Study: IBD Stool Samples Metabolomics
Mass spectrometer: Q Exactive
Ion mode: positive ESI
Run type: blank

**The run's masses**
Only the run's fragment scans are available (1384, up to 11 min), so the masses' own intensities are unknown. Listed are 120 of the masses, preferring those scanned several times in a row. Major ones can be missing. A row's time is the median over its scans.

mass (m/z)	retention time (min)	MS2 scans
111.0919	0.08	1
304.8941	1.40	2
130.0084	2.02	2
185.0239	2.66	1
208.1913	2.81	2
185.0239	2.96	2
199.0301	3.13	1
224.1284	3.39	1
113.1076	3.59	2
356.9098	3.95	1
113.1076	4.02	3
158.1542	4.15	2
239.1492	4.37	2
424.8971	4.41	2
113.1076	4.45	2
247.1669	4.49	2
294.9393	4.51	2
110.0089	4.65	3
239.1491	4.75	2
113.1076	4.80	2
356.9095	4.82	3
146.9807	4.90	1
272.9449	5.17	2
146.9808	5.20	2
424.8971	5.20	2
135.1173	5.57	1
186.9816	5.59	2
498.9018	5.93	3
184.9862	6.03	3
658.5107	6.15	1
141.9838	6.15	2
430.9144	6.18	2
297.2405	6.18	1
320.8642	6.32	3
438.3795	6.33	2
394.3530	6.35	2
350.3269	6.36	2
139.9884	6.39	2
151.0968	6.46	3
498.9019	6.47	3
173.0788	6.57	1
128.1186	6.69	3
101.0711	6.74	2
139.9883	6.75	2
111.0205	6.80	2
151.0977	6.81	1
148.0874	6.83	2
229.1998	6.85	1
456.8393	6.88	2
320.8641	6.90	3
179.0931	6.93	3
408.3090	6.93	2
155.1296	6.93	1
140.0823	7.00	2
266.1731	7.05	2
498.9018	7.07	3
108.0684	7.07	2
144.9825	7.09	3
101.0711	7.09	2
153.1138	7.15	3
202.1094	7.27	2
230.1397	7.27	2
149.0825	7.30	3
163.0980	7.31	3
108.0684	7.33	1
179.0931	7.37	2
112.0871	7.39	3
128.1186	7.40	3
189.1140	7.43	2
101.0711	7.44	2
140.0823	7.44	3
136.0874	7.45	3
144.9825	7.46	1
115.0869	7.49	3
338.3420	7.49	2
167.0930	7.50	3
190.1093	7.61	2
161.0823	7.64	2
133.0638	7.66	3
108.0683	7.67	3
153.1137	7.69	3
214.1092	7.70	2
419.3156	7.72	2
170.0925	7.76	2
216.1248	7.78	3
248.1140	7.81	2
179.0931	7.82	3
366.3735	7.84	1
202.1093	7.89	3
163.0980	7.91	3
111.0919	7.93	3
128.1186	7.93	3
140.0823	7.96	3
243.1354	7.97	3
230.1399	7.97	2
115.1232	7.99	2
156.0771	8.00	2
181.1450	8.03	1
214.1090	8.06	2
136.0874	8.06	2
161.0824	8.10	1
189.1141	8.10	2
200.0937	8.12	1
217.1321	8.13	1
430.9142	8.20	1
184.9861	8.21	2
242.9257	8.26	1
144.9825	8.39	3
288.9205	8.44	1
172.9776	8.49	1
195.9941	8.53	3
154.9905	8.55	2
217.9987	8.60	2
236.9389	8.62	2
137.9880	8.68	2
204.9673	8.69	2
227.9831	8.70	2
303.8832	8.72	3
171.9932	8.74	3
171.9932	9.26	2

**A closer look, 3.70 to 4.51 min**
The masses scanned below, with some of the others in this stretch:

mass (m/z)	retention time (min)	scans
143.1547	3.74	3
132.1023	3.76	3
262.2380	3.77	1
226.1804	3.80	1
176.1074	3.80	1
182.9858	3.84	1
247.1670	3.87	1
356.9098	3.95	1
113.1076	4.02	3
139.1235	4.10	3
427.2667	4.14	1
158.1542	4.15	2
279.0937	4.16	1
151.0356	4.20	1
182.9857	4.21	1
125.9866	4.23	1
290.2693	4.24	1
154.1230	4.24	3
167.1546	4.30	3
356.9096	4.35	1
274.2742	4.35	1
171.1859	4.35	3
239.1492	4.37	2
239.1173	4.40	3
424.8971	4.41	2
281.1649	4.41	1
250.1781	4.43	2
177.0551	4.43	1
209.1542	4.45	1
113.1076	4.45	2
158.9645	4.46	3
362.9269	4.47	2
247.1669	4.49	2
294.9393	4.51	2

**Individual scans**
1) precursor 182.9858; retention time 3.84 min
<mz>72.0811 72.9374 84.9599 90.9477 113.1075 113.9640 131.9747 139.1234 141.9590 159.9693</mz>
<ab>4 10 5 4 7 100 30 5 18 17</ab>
Reads as inorganic or metal-containing ion. (p = 0.80)

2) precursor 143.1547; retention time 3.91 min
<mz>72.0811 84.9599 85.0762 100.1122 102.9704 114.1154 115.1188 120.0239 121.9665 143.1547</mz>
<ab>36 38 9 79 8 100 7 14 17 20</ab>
Likely formula C8H18N2 ([M+H]+, ion C8H19N2+). (p = 0.74).
Peak formulas, by exact mass:
- 72.0811 C4H10N+ (C4H9N lost)
- 85.0762 C4H9N2+ (C4H10 lost)
- 100.1122 C6H14N+ (C2H5N lost)
- 143.1547 C8H19N2+ precursor

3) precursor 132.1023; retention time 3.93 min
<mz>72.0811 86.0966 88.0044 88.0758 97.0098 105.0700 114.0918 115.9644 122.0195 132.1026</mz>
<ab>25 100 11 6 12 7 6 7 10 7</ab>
Tentatively Leucine, CC(C)CC(N)C(=O)O or a related isomer (C6H13NO2, [M+H]+). (p = 0.67). Likely class: Carboxylic acids and derivatives.
Peak formulas, by exact mass:
- 72.0811 C4H10N+ (C2H4O2 lost)
- 86.0966 C5H12N+ (CH2O2 lost)
- 88.0758 C4H10NO+ (C2H4O lost)
- 114.0918 C6H12NO+ (H2O lost)
- 132.1026 C6H14NO2+ precursor

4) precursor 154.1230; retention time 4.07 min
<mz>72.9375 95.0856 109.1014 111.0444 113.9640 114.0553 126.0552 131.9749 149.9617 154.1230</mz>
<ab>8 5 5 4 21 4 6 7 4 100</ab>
Ion formula probably C9H16NO+. This scan alone may not settle the call.

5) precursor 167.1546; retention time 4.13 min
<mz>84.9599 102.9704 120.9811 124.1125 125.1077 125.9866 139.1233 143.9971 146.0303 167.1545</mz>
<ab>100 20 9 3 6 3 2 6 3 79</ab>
Ion formula probably C10H19N2+. This spectrum alone may not be enough to confirm it. Some main peaks are unassigned, so the spectrum may be mixed.

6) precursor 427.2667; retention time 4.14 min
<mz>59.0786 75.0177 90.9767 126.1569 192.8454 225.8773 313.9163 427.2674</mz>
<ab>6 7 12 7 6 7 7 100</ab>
The ion is C21H40NaO7+. Another ion of the same compound would help confirm this.

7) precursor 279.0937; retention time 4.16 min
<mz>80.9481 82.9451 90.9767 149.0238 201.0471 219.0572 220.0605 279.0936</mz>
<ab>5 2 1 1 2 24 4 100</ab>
Ion formula probably C18H16OP+.

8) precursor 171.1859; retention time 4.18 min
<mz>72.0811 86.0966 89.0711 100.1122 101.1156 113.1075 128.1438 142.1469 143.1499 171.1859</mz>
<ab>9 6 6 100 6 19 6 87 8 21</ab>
Likely formula C10H22N2 ([M+H]+, ion C10H23N2+). (p = 0.89).
Candidates for C10H22N2 [M+H]+, with the chance of each:
- N,N,N',N'-tetraethylethene-1,2-diamine, CCN(C=CN(CC)CC)CC 17%
- not listed 83%
Peak formulas, by exact mass:
- 72.0811 C4H10N+ (C6H13N lost)
- 86.0966 C5H12N+ (C5H11N lost)
- 100.1122 C6H14N+ (C4H9N lost)
- 113.1075 C6H13N2+ (C4H10 lost)
- 128.1438 C8H18N+ (C2H5N lost)
- 171.1859 C10H23N2+ precursor

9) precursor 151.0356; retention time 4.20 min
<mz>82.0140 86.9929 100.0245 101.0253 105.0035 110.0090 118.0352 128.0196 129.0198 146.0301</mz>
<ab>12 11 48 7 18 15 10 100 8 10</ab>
Probably not a sample metabolite as such: magnesium adduct ion, MgC5H7N2O2+. (p = 0.79)

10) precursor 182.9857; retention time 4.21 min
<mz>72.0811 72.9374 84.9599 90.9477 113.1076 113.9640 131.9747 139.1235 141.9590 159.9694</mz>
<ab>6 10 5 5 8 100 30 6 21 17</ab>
Reads as inorganic or metal-containing ion. (p = 0.80)

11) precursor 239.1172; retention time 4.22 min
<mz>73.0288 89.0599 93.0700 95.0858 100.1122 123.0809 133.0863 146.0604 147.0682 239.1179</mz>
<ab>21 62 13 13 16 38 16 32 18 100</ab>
Ion formula probably C15H15N2O+. This spectrum alone may not be enough to confirm it.

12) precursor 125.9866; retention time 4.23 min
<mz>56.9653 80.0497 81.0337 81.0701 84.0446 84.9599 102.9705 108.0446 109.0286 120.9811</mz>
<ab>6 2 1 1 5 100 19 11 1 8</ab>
Probably not a sample metabolite as such: calcium adduct ion, CaC3H4NO2+. (p = 0.65)

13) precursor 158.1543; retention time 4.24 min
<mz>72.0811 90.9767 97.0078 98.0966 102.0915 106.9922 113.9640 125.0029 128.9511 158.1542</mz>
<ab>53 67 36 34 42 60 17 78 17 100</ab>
Ion formula probably C9H20NO+. Some main peaks are unassigned, so the spectrum may be mixed.

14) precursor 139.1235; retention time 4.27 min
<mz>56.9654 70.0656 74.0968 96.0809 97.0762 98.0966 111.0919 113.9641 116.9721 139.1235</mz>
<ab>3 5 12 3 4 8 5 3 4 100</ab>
Ion formula probably C8H15N2+. This spectrum alone may not be enough to confirm it. (p = 0.73).
Peak formulas, by exact mass:
- 70.0656 C4H8N+ (C4H7N lost)
- 74.0968 C4H12N+ (C4H3N lost)
- 96.0809 C6H10N+ (C2H5N lost)
- 97.0762 C5H9N2+ (C3H6 lost)
- 98.0966 C6H12N+ (C2H3N lost)
- 111.0919 C6H11N2+ (C2H4 lost)
- 139.1235 C8H15N2+ precursor

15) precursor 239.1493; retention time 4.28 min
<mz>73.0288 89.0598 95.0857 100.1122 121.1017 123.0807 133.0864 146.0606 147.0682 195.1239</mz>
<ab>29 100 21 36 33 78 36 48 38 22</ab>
[M+H]+ of C10H22O6; best candidate, uncertain: pentaethylene glycol, OCCOCCOCCOCCOCCO. (p = 0.70).
Candidates for C10H22O6 [M+H]+, with the chance of each:
- pentaethylene glycol, OCCOCCOCCOCCOCCO 70%
- not listed 30%
Peak formulas, by exact mass:
- 73.0288 C3H5O2+
- 89.0598 C4H9O2+
- 95.0857 C7H11+
- 121.1017 C9H13+
- 123.0807 C8H11O+
- 133.0864 C6H13O3+
- 195.1239 C8H19O5+ (C2H4O lost)

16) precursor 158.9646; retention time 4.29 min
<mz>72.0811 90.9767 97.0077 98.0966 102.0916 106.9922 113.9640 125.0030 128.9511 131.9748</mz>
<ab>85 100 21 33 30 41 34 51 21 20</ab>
Unassigned.

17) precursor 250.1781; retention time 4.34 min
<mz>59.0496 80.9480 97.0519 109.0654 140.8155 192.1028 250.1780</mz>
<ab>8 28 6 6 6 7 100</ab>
The ion is C13H25NNaO2+. Another ion of the same compound would help confirm this.

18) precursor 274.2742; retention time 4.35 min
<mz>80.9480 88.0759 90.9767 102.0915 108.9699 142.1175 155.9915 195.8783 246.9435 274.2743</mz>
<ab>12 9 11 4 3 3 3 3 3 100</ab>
Ion formula probably C16H36NO2+.

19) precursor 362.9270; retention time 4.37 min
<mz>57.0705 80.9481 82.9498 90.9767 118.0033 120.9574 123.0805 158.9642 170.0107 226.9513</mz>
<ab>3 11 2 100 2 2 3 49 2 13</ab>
Reads as salt cluster ion. (p = 0.94)

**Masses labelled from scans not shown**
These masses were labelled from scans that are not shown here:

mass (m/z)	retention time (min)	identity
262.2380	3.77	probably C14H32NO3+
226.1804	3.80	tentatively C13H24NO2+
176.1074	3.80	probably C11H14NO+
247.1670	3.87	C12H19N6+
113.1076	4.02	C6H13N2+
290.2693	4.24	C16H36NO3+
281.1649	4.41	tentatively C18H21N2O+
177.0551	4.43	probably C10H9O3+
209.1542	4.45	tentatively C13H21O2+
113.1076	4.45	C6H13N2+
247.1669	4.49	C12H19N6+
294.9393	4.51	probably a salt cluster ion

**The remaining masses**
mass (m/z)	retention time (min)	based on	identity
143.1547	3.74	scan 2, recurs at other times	probably C8H18N2 [M+H]+ (perhaps background, or a peak's tail)
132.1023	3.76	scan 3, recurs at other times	tentatively Leucine or an isomer, C6H13NO2 [M+H]+ (perhaps background, or a peak's tail)
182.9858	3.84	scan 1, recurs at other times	probably an inorganic or metal-containing ion (perhaps background, or a peak's tail)
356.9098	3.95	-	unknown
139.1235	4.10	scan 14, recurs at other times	tentatively C8H15N2+ (perhaps background, or a peak's tail)
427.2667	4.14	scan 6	probably C21H40NaO7+
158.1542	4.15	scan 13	tentatively C9H20NO+ (the spectrum may be mixed)
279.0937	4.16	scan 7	tentatively C18H16OP+
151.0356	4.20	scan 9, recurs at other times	probably a magnesium adduct ion (perhaps background, or a peak's tail)
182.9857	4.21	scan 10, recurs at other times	probably an inorganic or metal-containing ion (perhaps background, or a peak's tail)
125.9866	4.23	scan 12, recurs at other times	probably a calcium adduct ion (perhaps background, or a peak's tail)
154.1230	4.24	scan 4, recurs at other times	tentatively C9H16NO+ (perhaps background, or a peak's tail)
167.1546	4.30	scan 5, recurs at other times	tentatively C10H19N2+ (the spectrum may be mixed) (perhaps background, or a peak's tail)
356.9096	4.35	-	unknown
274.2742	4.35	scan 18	tentatively C16H36NO2+
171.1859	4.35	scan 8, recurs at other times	probably C10H22N2 [M+H]+ (perhaps background, or a peak's tail)
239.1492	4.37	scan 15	tentatively pentaethylene glycol, C10H22O6 [M+H]+, usually a lab contaminant
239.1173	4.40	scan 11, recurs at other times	tentatively C15H15N2O+ (perhaps background, or a peak's tail)
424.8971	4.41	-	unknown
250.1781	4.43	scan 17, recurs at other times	probably C13H25NNaO2+ (perhaps background, or a peak's tail)
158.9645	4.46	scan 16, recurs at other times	unknown (perhaps background, or a peak's tail)
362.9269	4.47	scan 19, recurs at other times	probably a salt cluster ion (perhaps background, or a peak's tail)